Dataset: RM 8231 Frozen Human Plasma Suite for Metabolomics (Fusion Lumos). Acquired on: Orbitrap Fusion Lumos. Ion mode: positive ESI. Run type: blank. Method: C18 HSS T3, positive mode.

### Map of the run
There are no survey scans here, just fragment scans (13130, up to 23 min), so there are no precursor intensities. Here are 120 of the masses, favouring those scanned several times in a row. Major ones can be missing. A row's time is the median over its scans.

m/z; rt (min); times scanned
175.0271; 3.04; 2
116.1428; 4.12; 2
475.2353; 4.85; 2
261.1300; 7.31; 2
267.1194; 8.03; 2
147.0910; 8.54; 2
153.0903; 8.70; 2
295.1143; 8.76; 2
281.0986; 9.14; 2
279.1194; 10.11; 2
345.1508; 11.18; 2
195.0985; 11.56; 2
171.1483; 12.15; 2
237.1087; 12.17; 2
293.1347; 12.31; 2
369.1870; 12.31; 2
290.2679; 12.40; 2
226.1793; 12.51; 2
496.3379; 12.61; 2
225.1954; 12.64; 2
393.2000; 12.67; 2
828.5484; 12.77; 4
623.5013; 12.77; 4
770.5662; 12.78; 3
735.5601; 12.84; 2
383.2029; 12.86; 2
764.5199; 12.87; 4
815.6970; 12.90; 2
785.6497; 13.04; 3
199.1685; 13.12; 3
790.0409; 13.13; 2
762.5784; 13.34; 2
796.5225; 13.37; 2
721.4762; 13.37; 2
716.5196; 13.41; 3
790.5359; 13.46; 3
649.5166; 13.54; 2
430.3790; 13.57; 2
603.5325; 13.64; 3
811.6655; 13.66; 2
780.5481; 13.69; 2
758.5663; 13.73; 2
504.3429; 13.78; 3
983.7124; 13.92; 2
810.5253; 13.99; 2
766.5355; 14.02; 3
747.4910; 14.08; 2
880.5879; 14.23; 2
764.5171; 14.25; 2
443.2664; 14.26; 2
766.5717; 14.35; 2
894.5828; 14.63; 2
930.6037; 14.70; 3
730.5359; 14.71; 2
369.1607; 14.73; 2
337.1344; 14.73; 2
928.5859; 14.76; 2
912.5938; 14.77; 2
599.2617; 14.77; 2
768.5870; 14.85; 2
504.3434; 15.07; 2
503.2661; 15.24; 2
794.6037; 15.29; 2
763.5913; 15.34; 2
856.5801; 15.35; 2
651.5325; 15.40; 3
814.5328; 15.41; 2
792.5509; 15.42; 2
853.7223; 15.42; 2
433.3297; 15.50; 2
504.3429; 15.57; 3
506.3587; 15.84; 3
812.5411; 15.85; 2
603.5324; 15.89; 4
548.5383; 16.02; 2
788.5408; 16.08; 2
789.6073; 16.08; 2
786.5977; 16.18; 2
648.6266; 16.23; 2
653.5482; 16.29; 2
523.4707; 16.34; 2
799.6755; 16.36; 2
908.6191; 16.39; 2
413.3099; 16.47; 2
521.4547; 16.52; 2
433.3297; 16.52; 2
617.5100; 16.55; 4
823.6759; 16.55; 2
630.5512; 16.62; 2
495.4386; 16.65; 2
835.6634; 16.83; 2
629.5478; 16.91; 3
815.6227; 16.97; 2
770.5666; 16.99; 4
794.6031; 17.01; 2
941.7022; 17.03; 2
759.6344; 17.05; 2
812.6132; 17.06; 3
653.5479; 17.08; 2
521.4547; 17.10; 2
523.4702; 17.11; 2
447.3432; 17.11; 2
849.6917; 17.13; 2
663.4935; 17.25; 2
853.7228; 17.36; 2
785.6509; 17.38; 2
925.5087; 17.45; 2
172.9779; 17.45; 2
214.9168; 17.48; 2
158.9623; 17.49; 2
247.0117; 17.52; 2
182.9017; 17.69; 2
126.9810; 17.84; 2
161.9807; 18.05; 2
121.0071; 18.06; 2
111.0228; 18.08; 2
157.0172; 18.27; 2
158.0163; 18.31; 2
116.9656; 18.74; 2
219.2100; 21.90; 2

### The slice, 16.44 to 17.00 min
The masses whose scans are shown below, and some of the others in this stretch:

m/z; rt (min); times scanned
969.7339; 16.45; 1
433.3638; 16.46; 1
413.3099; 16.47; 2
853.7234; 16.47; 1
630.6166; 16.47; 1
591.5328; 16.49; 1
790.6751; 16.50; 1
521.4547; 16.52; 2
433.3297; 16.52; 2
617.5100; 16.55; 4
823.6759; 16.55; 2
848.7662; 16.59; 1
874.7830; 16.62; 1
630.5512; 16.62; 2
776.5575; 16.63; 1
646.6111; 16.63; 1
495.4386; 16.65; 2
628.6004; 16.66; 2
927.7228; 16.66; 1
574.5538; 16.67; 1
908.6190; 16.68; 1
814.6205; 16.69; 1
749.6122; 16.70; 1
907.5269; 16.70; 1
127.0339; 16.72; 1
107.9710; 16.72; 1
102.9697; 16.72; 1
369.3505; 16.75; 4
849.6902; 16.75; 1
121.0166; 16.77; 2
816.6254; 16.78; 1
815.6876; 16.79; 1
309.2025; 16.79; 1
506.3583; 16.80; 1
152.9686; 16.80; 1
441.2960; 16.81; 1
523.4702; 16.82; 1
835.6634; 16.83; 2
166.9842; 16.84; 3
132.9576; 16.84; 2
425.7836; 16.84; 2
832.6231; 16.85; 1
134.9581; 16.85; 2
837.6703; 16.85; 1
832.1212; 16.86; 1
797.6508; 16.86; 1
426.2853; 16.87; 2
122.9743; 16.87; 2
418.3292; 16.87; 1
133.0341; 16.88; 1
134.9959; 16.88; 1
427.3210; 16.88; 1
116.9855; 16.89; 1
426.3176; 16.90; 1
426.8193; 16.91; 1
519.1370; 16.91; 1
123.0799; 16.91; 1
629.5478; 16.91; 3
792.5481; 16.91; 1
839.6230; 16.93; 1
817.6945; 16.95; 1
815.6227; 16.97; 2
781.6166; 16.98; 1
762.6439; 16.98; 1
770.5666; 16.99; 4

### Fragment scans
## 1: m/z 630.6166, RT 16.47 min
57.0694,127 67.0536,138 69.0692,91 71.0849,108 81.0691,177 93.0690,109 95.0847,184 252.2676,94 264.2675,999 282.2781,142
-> Cer 18:1;O2/24:1, C42H81NO3, [M+H-H2O]+; ceramide by its class-specific fragments. Double-bond positions are not determined.
Annotated peaks:
  282.2781: C18H36NO+
  264.2675: C18H34N+
  252.2676: C17H34N+
  95.0847: C7H11+
  93.0690: C7H9+
  81.0691: C6H9+
  71.0849: C5H11+
  69.0692: C5H9+
  67.0536: C5H7+
  57.0694: C4H9+

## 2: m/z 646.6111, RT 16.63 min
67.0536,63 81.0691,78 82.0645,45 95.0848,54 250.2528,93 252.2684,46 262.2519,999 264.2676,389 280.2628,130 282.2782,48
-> Cer 42:3;O2, C42H79NO3, [M+H]+; ceramide by its class-specific fragments.
Annotated peaks:
  264.2676: C18H34N+
  262.2519: C18H32N+
  95.0848: C7H11+
  82.0645: C5H8N+
  81.0691: C6H9+
  67.0536: C5H7+

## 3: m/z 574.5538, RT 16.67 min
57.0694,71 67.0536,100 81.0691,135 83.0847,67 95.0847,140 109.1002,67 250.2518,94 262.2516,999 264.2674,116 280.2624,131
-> Likely formula C38H73NO3 ([M+H-H2O]+, ion C38H72NO2+).
Annotated peaks:
  280.2624: C18H34NO+
  264.2674: C18H34N+
  262.2516: C18H32N+
  250.2518: C17H32N+
  109.1002: C8H13+
  95.0847: C7H11+
  83.0847: C6H11+
  81.0691: C6H9+
  67.0536: C5H7+
  57.0694: C4H9+

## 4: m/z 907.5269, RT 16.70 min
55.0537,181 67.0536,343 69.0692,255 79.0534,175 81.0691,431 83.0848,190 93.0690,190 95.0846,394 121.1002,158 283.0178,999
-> Probably PI 38:5, C47H81O13P, as [M+Na]+.
Annotated peaks:
  283.0178: C6H13NaO9P+
  121.1002: C9H13+
  95.0846: C7H11+
  93.0690: C7H9+
  83.0848: C6H11+
  81.0691: C6H9+
  79.0534: C6H7+
  69.0692: C5H9+
  67.0536: C5H7+
  55.0537: C4H7+

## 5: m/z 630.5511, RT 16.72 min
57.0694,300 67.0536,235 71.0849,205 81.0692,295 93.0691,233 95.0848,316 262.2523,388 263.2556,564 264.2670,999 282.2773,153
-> Low-mass fragments fit 95.0848 C7H11+, 93.0691 C7H9+, 81.0692 C6H9+, 71.0849 C5H11+, 67.0536 C5H7+, 57.0694 C4H9+.

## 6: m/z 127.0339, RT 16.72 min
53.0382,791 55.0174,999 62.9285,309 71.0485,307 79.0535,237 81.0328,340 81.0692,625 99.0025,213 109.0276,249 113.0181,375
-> Precursor loses C2H4 to 99.0025. Low-mass fragments fit 53.0382 C4H5+.

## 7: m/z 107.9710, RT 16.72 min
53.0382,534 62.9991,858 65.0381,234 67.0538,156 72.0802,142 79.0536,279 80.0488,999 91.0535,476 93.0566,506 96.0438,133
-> Unknown.

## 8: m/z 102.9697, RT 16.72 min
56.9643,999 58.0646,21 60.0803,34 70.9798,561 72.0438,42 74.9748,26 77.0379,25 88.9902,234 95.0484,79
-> Probably not a sample metabolite as such: calcium adduct ion, CaCH3O3+.

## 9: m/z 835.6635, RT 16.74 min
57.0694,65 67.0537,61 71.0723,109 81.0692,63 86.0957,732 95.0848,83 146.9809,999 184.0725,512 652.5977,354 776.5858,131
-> Ion formula probably C47H93N2NaO6P+.
Annotated peaks:
  776.5858: C44H84NNaO6P+ loss of C3H9N
  146.9809: C2H5NaO4P+
  95.0848: C7H11+
  86.0957: C5H12N+
  81.0692: C6H9+
  67.0537: C5H7+
  57.0694: C4H9+

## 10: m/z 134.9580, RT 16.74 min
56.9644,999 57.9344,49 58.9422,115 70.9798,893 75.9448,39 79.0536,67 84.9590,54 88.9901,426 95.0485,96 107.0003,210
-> Unknown.

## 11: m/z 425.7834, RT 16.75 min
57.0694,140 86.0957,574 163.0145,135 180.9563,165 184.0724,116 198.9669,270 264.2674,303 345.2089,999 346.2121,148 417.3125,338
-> Low-mass fragments fit 86.0957 C5H12N+, 57.0694 C4H9+.

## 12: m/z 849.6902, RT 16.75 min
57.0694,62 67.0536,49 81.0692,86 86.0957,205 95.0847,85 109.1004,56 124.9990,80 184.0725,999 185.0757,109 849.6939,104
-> Low-mass fragments fit 109.1004 C8H13+, 95.0847 C7H11+, 86.0957 C5H12N+, 81.0692 C6H9+, 57.0694 C4H9+.

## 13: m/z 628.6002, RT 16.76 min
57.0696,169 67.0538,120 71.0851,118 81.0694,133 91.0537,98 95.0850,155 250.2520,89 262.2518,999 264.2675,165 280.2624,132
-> Elutes with scan 2, and the two masses fit one molecule, C42H79NO3, as [M+H]+ there and [M+H-H2O]+ here. That would make the ion C42H78NO2+.
Annotated peaks:
  280.2624: C18H34NO+
  264.2675: C18H34N+
  262.2518: C18H32N+
  250.2520: C17H32N+
  95.0850: C7H11+
  91.0537: C7H7+
  81.0694: C6H9+
  71.0851: C5H11+
  67.0538: C5H7+
  57.0696: C4H9+

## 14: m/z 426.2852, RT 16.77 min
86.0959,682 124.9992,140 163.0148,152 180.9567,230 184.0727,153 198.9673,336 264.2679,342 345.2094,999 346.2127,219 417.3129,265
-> Low-mass fragments fit 86.0959 C5H12N+.

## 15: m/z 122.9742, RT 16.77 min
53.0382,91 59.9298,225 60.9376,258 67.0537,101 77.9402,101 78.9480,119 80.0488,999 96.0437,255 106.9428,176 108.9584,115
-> Not annotated.

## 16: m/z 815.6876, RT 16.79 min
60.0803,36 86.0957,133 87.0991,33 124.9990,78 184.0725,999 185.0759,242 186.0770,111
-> Probably SM 42:2;O2, C47H93N2O6P, as [M+H]+. The selected precursor is its M+2 isotope peak.

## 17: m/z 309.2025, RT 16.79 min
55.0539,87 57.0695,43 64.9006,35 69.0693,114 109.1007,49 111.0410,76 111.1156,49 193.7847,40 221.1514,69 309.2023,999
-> Likely 2,2,4-Trimethyl-1,3-pentadienol diisobutyrate, CC(C)C(=O)OCC(C)(C)C(OC(=O)C(C)C)C(C)C (C16H30O4, [M+Na]+). Likely class: Carboxylic acids and derivatives.
Annotated peaks:
  309.2023: C16H30NaO4+ precursor
  221.1514: C14H21O2+
  111.1156: C8H15+ loss of C8H15NaO4
  111.0410: C4H8NaO2+ loss of C12H22O2
  109.1007: C8H13+
  69.0693: C5H9+
  57.0695: C4H9+
  55.0539: C4H7+
Candidates for C16H30O4 [M+Na]+, with the chance of each:
  79% 2,2,4-Trimethyl-1,3-pentadienol diisobutyrate, CC(C)C(=O)OCC(C)(C)C(OC(=O)C(C)C)C(C)C
  8% (3-butanoyloxy-2,2,4-trimethylpentyl) butanoate, CCCC(=O)OCC(C)(C)C(OC(=O)CCC)C(C)C
  5% 2,4,4-trimethylpentane-1,3-diyl bis(2-methylpropanoate), CC(C)C(=O)OCC(C)C(OC(=O)C(C)C)C(C)(C)C
  8% other

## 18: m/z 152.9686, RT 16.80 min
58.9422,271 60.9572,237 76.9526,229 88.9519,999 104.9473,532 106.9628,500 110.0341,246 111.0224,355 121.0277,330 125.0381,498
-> Precursor loses CH2O2 to 106.9628, CH2O2 + H2O to 88.9519.

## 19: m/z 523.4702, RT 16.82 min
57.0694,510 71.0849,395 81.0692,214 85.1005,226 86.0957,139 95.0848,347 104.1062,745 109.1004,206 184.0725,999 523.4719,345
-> Low-mass fragments fit 109.1004 C8H13+, 104.1062 C5H14NO+, 95.0848 C7H11+, 86.0957 C5H12N+, 85.1005 C6H13+, 81.0692 C6H9+, 71.0849 C5H11+, 57.0694 C4H9+. Commonly read as 104.1062 (choline), though other structures fit.

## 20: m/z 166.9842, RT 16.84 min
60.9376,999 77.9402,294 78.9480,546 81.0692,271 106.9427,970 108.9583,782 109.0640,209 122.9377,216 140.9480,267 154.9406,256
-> Reads as inorganic or metal-containing ion.

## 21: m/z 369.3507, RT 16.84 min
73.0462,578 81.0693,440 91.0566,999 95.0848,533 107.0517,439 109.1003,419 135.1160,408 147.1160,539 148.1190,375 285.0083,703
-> The ion is C27H45+. This scan alone may not settle the call.
Annotated peaks:
  147.1160: C11H15+
  135.1160: C10H15+
  109.1003: C8H13+
  95.0848: C7H11+
  81.0693: C6H9+

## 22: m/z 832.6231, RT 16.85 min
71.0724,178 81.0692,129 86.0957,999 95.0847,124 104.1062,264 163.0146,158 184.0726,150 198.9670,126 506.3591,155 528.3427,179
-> Low-mass fragments fit 104.1062 C5H14NO+, 95.0847 C7H11+, 86.0957 C5H12N+, 81.0692 C6H9+. Commonly read as 104.1062 (choline), though other structures fit.

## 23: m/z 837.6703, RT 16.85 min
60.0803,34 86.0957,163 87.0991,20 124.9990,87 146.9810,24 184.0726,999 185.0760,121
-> Ion formula probably C47H93N2NaO6P+. The selected precursor is its M+2 isotope peak.

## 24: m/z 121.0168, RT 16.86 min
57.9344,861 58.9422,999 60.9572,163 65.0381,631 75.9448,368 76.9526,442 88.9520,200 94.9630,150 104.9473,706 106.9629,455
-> Reads as inorganic or metal-containing ion.

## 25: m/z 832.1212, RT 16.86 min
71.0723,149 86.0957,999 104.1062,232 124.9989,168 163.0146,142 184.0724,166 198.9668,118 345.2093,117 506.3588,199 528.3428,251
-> Low-mass fragments fit 104.1062 C5H14NO+, 86.0957 C5H12N+. Commonly read as 104.1062 (choline), though other structures fit.

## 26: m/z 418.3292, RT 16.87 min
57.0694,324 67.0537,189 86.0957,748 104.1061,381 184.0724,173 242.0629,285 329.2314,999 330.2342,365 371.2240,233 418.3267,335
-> Low-mass fragments fit 104.1061 C5H14NO+, 86.0957 C5H12N+, 67.0537 C5H7+, 57.0694 C4H9+. Commonly read as 104.1061 (choline), though other structures fit. Tentative formulas, best first: C26H44NO3+, score 0.16.

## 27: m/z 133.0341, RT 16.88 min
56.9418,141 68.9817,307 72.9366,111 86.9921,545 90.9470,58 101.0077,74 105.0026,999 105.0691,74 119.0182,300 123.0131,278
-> Probably not a sample metabolite as such: magnesium adduct ion, MgC3H9O4+.

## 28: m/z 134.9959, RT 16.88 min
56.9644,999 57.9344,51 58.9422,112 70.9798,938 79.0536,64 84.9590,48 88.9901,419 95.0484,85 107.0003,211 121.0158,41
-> Probably not a sample metabolite as such: calcium adduct ion, CaC2H7O4+.

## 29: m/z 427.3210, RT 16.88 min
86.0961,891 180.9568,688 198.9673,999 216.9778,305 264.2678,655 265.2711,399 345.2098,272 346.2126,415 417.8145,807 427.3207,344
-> Low-mass fragments fit 86.0961 C5H12N+.

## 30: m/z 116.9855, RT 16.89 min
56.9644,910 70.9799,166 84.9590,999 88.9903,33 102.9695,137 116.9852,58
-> Reads as inorganic or metal-containing ion.

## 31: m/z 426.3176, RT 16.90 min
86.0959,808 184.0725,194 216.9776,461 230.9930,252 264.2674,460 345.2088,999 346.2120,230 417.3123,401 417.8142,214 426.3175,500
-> Low-mass fragments fit 86.0959 C5H12N+.

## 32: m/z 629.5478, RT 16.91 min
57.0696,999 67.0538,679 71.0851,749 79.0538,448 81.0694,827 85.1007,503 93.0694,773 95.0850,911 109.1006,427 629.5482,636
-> Ion formula probably C41H73O4+.
Annotated peaks:
  629.5482: C41H73O4+ precursor
  109.1006: C8H13+
  95.0850: C7H11+
  93.0694: C7H9+
  85.1007: C6H13+
  81.0694: C6H9+
  79.0538: C6H7+
  71.0851: C5H11+
  67.0538: C5H7+
  57.0696: C4H9+

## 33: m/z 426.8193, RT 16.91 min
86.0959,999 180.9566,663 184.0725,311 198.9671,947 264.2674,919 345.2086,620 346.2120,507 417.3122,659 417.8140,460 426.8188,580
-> Low-mass fragments fit 86.0959 C5H12N+.

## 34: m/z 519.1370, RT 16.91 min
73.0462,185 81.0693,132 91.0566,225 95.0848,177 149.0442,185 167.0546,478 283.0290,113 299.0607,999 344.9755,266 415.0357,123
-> Low-mass fragments fit 95.0848 C7H11+, 81.0693 C6H9+.

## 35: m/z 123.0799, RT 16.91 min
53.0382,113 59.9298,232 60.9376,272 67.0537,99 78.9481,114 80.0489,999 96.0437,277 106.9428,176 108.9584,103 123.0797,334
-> Likely formula C8H10O ([M+H]+, ion C8H11O+). Some main peaks are unassigned, so the spectrum may be mixed.

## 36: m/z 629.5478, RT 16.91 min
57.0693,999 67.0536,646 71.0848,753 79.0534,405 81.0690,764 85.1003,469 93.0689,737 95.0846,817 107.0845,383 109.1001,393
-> Ion formula probably C41H73O4+.
Annotated peaks:
  109.1001: C8H13+
  107.0845: C8H11+
  95.0846: C7H11+
  93.0689: C7H9+
  85.1003: C6H13+
  81.0690: C6H9+
  79.0534: C6H7+
  71.0848: C5H11+
  67.0536: C5H7+
  57.0693: C4H9+

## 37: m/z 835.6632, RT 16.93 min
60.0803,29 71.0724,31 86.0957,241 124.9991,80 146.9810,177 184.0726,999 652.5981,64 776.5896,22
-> Ion formula probably C47H93N2NaO6P+.
Annotated peaks:
  652.5981: C44H78NO2+
  146.9810: C2H5NaO4P+
  86.0957: C5H12N+

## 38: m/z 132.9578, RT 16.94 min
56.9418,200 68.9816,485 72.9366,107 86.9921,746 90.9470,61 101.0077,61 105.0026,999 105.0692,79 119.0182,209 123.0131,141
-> Precursor loses C2H4O2 to 72.9366.

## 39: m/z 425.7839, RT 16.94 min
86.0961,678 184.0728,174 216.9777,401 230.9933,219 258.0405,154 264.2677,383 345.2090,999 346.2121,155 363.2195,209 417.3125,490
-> Low-mass fragments fit 86.0961 C5H12N+.

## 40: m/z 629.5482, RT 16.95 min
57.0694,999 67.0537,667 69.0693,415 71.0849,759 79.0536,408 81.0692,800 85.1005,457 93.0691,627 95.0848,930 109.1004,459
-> Ion formula probably C41H73O4+.
Annotated peaks:
  109.1004: C8H13+
  95.0848: C7H11+
  93.0691: C7H9+
  85.1005: C6H13+
  81.0692: C6H9+
  79.0536: C6H7+
  71.0849: C5H11+
  69.0693: C5H9+
  67.0537: C5H7+
  57.0694: C4H9+

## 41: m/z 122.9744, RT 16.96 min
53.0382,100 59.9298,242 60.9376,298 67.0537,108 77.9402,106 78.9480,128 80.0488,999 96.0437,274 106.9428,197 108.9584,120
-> Not annotated.

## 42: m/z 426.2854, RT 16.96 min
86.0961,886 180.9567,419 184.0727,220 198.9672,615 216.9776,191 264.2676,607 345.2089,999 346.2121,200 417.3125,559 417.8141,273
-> Low-mass fragments fit 86.0961 C5H12N+.

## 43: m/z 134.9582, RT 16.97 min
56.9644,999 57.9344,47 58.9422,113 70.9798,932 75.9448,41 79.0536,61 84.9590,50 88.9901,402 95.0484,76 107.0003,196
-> Unknown.

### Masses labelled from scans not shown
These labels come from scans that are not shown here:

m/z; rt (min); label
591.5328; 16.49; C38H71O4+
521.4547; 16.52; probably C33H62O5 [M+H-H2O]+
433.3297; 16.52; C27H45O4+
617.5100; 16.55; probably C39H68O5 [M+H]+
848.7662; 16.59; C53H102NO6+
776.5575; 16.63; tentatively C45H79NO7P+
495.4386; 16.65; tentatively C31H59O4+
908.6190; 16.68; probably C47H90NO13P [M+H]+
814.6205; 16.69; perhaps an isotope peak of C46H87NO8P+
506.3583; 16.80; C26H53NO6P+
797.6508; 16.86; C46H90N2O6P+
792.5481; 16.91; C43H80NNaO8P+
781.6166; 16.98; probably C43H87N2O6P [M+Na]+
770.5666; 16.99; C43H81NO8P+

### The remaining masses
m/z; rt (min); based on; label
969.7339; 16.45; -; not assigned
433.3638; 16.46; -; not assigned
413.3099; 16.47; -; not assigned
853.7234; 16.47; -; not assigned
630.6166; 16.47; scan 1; Cer 18:1;O2/24:1, C42H81NO3 [M+H-H2O]+
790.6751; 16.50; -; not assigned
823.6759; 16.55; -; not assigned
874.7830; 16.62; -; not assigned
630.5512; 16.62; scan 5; not assigned
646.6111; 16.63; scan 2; Cer 42:3;O2, C42H79NO3 [M+H]+
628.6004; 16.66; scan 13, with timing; probably [M+H-H2O]+ of the molecule that gives 646.6111 (Cer 42:3;O2)
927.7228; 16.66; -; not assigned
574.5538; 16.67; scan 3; probably C38H73NO3 [M+H-H2O]+
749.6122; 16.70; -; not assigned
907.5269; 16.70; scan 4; likely PI 38:5, C47H81O13P [M+Na]+
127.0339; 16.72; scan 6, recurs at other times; not assigned (perhaps background, or a peak's tail)
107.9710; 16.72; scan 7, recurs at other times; not assigned (perhaps background, or a peak's tail)
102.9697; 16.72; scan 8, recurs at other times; probably a calcium adduct ion (perhaps background, or a peak's tail)
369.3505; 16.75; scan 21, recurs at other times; probably C27H45+ (perhaps background, or a peak's tail)
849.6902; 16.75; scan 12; not assigned
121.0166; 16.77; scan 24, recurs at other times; probably an inorganic or metal-containing ion (perhaps background, or a peak's tail)
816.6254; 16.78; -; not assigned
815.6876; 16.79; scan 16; perhaps an isotope peak of C47H94N2O6P+
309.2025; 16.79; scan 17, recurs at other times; likely 2,2,4-Trimethyl-1,3-pentadienol diisobutyrate, C16H30O4 [M+Na]+, usually a lab contaminant (perhaps background, or a peak's tail)
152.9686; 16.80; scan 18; not assigned
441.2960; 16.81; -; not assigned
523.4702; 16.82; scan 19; not assigned
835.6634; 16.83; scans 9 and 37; tentatively C47H93N2NaO6P+
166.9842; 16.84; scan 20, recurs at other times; probably an inorganic or metal-containing ion (perhaps background, or a peak's tail)
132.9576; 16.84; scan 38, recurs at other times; not assigned (perhaps background, or a peak's tail)
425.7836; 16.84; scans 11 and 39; not assigned
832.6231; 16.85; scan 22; not assigned
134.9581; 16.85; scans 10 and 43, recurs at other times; not assigned (perhaps background, or a peak's tail)
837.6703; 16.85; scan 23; perhaps an isotope peak of C47H93N2NaO6P+
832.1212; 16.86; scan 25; not assigned
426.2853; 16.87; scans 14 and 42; not assigned
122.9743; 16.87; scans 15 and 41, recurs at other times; not assigned (perhaps background, or a peak's tail)
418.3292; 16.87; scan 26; not assigned
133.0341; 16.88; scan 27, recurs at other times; probably a magnesium adduct ion (perhaps background, or a peak's tail)
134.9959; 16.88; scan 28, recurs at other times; probably a calcium adduct ion (perhaps background, or a peak's tail)
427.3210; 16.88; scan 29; not assigned
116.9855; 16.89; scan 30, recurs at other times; probably an inorganic or metal-containing ion (perhaps background, or a peak's tail)
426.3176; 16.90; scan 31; not assigned
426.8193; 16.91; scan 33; not assigned
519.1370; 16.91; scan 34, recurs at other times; not assigned (perhaps background, or a peak's tail)
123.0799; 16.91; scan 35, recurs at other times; probably C8H10O [M+H]+ (the spectrum may be mixed) (perhaps background, or a peak's tail)
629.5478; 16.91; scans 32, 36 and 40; tentatively C41H73O4+
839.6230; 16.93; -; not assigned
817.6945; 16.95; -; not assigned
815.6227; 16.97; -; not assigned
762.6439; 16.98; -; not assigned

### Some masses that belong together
- At 16.63 min, 2 masses probably come from one molecule, Cer 42:3;O2 (C42H79NO3): 646.6111 [M+H]+ and 628.6004 [M+H-H2O]+.